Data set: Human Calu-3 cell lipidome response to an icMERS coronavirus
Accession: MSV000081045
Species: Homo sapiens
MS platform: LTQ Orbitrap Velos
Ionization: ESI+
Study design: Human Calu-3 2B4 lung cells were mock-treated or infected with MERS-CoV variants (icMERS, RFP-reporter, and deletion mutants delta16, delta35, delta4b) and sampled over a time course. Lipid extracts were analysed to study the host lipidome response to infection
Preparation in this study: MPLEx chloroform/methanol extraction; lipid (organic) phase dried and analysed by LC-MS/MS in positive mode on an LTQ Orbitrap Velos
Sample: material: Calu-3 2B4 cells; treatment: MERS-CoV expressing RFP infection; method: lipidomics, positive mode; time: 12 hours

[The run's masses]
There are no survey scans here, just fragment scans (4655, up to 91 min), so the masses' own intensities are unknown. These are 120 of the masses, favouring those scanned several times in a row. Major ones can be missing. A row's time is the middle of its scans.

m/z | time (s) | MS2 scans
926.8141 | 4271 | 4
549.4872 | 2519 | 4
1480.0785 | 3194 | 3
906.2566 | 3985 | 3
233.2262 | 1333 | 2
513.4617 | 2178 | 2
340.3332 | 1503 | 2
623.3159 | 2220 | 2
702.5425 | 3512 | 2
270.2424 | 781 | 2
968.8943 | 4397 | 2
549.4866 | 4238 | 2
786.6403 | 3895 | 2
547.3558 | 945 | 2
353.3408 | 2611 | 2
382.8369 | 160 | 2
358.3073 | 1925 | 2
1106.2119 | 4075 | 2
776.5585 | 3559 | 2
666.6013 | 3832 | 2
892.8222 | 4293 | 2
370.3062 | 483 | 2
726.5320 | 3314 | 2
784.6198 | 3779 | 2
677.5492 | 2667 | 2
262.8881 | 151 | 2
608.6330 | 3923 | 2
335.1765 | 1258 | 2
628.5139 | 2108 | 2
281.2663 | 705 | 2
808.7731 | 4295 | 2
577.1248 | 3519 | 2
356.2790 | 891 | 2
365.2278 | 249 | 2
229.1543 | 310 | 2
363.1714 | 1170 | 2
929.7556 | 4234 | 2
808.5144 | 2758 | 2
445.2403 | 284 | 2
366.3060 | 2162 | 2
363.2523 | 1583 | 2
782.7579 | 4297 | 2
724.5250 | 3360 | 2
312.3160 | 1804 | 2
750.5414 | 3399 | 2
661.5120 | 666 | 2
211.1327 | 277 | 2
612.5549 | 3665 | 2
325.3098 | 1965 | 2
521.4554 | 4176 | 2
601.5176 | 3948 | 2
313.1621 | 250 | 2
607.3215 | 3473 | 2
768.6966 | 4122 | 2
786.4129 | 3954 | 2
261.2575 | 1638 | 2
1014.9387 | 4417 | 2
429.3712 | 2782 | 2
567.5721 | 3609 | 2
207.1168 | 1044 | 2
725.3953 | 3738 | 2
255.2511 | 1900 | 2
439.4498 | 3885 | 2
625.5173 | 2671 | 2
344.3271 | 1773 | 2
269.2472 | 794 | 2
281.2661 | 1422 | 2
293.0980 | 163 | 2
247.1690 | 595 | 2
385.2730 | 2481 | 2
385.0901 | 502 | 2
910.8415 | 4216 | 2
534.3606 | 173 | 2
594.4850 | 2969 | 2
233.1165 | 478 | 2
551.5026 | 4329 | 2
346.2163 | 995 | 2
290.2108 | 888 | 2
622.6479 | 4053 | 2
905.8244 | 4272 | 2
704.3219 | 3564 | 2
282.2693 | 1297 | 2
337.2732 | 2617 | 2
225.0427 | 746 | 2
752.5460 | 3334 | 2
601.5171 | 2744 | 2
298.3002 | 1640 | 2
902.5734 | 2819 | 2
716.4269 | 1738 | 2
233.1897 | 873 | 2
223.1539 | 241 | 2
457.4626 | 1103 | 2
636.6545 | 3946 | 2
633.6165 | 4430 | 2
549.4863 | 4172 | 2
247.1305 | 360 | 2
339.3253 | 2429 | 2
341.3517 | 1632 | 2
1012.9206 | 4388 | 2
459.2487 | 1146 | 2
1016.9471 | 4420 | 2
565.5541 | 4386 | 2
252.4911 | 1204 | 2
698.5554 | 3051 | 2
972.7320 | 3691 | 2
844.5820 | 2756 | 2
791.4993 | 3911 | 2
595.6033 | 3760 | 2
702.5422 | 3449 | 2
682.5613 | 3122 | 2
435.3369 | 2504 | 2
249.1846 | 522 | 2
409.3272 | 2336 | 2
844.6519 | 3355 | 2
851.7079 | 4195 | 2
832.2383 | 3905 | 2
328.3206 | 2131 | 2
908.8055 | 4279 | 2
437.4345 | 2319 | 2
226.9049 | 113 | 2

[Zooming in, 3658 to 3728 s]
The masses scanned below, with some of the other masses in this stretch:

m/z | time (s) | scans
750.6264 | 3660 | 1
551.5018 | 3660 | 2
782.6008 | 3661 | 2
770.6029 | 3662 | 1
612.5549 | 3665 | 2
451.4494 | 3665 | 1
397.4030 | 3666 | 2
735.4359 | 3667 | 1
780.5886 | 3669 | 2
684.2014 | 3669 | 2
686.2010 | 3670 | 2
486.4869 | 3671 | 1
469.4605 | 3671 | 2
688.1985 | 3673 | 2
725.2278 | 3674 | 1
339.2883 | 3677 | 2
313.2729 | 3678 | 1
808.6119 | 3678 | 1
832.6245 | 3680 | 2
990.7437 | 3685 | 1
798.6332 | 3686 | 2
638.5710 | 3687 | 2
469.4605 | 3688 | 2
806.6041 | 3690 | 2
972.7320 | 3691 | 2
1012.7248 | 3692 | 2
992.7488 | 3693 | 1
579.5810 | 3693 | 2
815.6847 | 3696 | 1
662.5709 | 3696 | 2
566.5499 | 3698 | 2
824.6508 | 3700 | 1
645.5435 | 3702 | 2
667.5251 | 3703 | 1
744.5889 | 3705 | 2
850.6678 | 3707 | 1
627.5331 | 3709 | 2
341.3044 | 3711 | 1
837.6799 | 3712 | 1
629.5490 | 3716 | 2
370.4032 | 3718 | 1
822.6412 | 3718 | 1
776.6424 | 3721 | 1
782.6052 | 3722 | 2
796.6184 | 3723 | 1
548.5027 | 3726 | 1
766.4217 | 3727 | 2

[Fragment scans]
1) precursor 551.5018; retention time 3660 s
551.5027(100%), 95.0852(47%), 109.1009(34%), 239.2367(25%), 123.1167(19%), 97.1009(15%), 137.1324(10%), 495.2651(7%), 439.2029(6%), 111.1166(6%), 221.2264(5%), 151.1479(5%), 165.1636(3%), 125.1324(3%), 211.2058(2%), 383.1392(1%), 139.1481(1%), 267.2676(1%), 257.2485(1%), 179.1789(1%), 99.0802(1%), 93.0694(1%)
The ion is C35H67O4+.
Peaks: 95.0852 C7H11+; 97.1009 C7H13+; 109.1009 C8H13+; 111.1166 C8H15+; 123.1167 C9H15+; 125.1324 C9H17+; 137.1324 C10H17+; 151.1479 C11H19+; 165.1636 C12H21+; 211.2058 C14H27O+; 221.2264 C16H29+; 239.2367 C16H31O+; 551.5027 C35H67O4+ (precursor)

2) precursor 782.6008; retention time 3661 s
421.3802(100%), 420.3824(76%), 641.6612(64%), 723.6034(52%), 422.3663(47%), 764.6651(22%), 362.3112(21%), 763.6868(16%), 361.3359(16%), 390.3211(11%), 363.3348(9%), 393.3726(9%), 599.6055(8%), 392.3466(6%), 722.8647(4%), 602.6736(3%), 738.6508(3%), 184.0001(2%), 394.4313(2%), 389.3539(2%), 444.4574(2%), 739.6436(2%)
Tentative composition C45H85NO7P+. This scan alone may not settle the call.
Peaks: 393.3726 C26H49O2+; 420.3824 C27H50NO2+; 421.3802 C24H54O3P+; 723.6034 C44H84O5P+

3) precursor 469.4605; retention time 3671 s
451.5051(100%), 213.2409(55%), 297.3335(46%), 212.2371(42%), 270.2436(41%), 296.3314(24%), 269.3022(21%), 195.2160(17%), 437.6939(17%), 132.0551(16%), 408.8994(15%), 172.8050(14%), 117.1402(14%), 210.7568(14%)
Tentative composition C30H61O3+. This scan alone may not settle the call.

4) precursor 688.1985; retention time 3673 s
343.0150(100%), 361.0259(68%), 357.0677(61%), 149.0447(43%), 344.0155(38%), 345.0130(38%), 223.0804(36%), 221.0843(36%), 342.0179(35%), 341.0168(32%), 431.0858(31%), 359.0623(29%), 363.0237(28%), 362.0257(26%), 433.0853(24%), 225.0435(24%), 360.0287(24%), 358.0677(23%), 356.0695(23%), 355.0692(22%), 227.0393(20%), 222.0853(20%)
By mass alone: 149.0447 C5H9O5+.

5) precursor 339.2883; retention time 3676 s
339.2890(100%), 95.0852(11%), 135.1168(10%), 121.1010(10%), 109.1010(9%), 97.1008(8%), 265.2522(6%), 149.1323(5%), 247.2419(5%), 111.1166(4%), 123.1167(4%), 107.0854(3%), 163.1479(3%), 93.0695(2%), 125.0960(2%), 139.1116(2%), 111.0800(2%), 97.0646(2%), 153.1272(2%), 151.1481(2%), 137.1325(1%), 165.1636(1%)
C21H39O3+; most likely C21H40O4 as [M+H-H2O]+. No structure assigned.
Peaks: 93.0695 C7H9+; 95.0852 C7H11+; 97.0646 C6H9O+; 97.1008 C7H13+; 107.0854 C8H11+; 109.1010 C8H13+; 111.0800 C7H11O+; 111.1166 C8H15+; 121.1010 C9H13+; 123.1167 C9H15+; 125.0960 C8H13O+; 135.1168 C10H15+; 137.1325 C10H17+; 139.1116 C9H15O+; 149.1323 C11H17+; 151.1481 C11H19+; 153.1272 C10H17O+; 163.1479 C12H19+; 165.1636 C12H21+; 247.2419 C18H31+; 265.2522 C18H33O+; 339.2890 C21H39O3+ (precursor)

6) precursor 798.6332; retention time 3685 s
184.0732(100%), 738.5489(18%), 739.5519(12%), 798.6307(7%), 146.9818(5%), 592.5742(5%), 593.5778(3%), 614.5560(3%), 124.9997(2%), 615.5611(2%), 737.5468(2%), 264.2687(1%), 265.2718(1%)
Tentatively the lipid PC O-38:3 (C46H88NO7P, [M+H]+). This scan alone may not settle the call.
Peaks: 184.0732 C5H15NO4P+; 798.6307 C46H89NO7P+ (precursor)

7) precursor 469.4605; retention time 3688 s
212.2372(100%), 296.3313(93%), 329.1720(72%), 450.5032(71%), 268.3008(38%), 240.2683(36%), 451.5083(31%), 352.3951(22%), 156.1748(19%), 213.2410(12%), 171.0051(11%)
Tentative composition C30H61O3+. This scan alone may not settle the call.

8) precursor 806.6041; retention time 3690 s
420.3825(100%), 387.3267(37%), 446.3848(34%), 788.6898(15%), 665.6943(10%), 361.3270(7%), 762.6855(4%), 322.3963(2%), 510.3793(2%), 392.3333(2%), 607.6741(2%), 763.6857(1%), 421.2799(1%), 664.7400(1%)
The ion is C47H85NO7P+. This scan alone may not settle the call.
Peaks: 387.3267 C26H43O2+; 420.3825 C27H50NO2+

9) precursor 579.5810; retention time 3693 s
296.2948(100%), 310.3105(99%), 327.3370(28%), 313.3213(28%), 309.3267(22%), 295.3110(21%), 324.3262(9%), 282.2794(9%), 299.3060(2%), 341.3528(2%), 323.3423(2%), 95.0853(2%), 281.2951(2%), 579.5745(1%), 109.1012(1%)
Likely N-[2-(heptadecanoylamino)ethyl]octadecanamide, CCCCCCCCCCCCCCCCCC(=O)NCCNC(=O)CCCCCCCCCCCCCCCC or a close isomer (C37H74N2O2, [M+H]+).
Peaks: 282.2794 C18H36NO+; 295.3110 C19H39N2+; 296.2948 C19H38NO+; 309.3267 C20H41N2+; 310.3105 C20H40NO+; 313.3213 C19H41N2O+; 324.3262 C21H42NO+; 327.3370 C20H43N2O+

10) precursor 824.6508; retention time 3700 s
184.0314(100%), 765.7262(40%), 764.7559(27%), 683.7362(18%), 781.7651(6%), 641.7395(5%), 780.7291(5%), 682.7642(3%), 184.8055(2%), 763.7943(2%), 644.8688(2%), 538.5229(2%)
Tentative composition C48H91NO7P+. This scan alone may not settle the call.

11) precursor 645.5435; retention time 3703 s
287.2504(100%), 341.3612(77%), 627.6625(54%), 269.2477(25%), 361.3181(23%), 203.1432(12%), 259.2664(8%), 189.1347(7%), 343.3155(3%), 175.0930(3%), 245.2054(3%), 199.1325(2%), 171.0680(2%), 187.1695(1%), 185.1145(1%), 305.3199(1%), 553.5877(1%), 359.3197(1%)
Tentative composition C41H73O5+. This scan alone may not settle the call. Much of the strong signal is not assigned to this ion.

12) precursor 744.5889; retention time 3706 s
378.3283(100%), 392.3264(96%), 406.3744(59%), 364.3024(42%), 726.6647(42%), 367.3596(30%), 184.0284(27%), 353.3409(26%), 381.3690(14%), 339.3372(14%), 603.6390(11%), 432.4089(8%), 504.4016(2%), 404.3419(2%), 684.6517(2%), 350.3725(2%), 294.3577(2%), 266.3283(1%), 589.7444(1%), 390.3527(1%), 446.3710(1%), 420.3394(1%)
The ion is C42H83NO7P+. This scan alone may not settle the call.

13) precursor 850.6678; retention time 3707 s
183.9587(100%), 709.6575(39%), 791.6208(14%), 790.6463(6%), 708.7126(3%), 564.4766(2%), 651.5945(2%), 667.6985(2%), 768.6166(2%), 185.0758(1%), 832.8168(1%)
Tentative composition C50H93NO7P+. This scan alone may not settle the call.

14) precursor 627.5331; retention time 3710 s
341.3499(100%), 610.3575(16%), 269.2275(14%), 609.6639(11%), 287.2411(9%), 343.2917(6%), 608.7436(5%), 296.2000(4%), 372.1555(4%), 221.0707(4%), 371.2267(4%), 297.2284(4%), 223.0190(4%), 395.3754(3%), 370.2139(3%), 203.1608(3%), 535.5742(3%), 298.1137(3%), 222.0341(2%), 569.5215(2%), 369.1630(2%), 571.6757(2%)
Tentative composition C41H71O4+. Much of the strong signal is not assigned to this ion.

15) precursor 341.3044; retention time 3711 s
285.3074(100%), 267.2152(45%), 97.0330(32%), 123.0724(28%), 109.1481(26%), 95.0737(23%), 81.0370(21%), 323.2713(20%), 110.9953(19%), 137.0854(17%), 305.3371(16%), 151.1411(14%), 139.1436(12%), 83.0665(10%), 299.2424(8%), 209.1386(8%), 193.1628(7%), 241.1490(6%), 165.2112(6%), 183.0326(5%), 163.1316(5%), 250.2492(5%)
Tentative composition C21H41O3+. This scan alone may not settle the call. Much of the strong signal is not assigned to this ion.

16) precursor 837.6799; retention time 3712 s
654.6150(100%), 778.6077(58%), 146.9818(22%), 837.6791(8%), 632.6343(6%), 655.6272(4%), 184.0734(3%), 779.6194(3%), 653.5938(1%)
Probably SM 42:1;O2, C47H95N2O6P, as [M+Na]+.
Peaks: 146.9818 C2H5NaO4P+; 632.6343 C42H82NO2+; 654.6150 C42H81NNaO2+; 778.6077 C44H86NNaO6P+; 837.6791 C47H95N2NaO6P+ (precursor)

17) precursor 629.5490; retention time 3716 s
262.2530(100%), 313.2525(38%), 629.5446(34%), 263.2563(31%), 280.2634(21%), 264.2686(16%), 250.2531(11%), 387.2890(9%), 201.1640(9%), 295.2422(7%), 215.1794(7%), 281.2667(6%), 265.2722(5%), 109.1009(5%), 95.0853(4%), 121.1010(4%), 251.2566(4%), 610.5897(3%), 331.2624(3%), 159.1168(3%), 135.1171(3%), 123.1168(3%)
Tentative composition C41H73O4+. This scan alone may not settle the call. Much of the strong signal is not assigned to this ion.

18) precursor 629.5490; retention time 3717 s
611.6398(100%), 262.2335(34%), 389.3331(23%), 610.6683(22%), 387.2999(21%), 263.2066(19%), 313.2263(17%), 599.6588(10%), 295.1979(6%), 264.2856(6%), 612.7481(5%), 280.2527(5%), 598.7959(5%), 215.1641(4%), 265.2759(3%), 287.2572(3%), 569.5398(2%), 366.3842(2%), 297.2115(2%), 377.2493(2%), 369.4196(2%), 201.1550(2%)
Tentative composition C41H73O4+. This scan alone may not settle the call. Much of the strong signal is not assigned to this ion.

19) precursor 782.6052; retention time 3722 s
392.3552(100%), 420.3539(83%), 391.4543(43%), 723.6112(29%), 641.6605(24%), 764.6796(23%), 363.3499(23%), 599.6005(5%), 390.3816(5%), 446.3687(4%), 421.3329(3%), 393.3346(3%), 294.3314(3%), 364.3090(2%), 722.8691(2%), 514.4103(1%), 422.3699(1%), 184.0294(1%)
The ion is C45H85NO7P+. This scan alone may not settle the call.

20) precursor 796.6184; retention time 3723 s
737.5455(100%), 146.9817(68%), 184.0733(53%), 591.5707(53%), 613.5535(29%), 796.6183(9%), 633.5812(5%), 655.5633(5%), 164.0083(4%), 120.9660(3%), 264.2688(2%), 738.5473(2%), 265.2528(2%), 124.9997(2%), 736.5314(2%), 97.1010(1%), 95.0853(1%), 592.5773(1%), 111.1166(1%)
Tentative composition C44H88NNaO7P+.
Peaks: 146.9817 C2H5NaO4P+; 164.0083 C2H8NNaO4P+; 737.5455 C41H79NaO7P+; 796.6183 C44H88NNaO7P+ (precursor)

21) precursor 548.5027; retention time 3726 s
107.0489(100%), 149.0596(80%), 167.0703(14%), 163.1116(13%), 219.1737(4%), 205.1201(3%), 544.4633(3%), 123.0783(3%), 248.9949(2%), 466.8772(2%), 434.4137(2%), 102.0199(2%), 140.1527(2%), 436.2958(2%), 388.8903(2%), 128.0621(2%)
Likely Irganox 1076, CCCCCCCCCCCCCCCCCCOC(=O)CCc1cc(C(C)(C)C)c(O)c(C(C)(C)C)c1 or a close isomer (C35H62O3, [M+NH4]+).
Peaks: 107.0489 C7H7O+; 149.0596 C9H9O2+; 163.1116 C11H15O+; 167.0703 C9H11O3+

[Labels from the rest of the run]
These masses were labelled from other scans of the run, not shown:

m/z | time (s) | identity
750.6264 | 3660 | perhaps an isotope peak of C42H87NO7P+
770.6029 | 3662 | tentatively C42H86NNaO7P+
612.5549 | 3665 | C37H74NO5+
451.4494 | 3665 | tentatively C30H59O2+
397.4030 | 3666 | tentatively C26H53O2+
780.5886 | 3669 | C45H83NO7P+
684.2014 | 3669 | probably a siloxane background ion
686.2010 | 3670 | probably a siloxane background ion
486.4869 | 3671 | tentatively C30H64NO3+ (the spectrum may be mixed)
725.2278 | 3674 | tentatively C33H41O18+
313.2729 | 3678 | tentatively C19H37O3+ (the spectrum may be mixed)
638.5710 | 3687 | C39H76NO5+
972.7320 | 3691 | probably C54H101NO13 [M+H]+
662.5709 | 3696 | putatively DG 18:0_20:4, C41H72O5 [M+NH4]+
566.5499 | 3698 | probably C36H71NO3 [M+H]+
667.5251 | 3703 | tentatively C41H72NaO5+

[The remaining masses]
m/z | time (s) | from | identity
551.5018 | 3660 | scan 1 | C35H67O4+
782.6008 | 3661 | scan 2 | tentatively C45H85NO7P+
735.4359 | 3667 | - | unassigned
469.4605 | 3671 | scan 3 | tentatively C30H61O3+
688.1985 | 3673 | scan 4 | unassigned
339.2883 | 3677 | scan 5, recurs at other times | probably C21H40O4 [M+H-H2O]+ (perhaps background, or a peak's tail)
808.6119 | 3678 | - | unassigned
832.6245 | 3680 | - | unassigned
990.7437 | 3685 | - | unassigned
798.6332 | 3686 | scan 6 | tentatively PC O-38:3, C46H88NO7P [M+H]+
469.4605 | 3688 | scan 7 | tentatively C30H61O3+
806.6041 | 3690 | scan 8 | probably C47H85NO7P+
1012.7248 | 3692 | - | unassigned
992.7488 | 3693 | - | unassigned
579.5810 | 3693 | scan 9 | likely N-[2-(heptadecanoylamino)ethyl]octadecanamide or an isomer, C37H74N2O2 [M+H]+, usually a lab contaminant
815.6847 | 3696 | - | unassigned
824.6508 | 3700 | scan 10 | tentatively C48H91NO7P+
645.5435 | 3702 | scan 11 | tentatively C41H73O5+ (the spectrum may be mixed)
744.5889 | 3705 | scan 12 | probably C42H83NO7P+
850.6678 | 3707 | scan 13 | tentatively C50H93NO7P+
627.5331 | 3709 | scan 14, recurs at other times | tentatively C41H71O4+ (the spectrum may be mixed) (perhaps background, or a peak's tail)
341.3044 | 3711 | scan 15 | tentatively C21H41O3+ (the spectrum may be mixed)
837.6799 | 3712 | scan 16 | likely SM 42:1;O2, C47H95N2O6P [M+Na]+
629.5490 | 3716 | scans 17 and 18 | tentatively C41H73O4+ (the spectrum may be mixed)
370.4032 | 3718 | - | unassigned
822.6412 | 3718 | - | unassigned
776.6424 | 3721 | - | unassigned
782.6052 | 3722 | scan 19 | probably C45H85NO7P+
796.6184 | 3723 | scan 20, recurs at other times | tentatively C44H88NNaO7P+ (perhaps background, or a peak's tail)
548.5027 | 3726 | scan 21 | likely Irganox 1076 or an isomer, C35H62O3 [M+NH4]+, usually a lab contaminant
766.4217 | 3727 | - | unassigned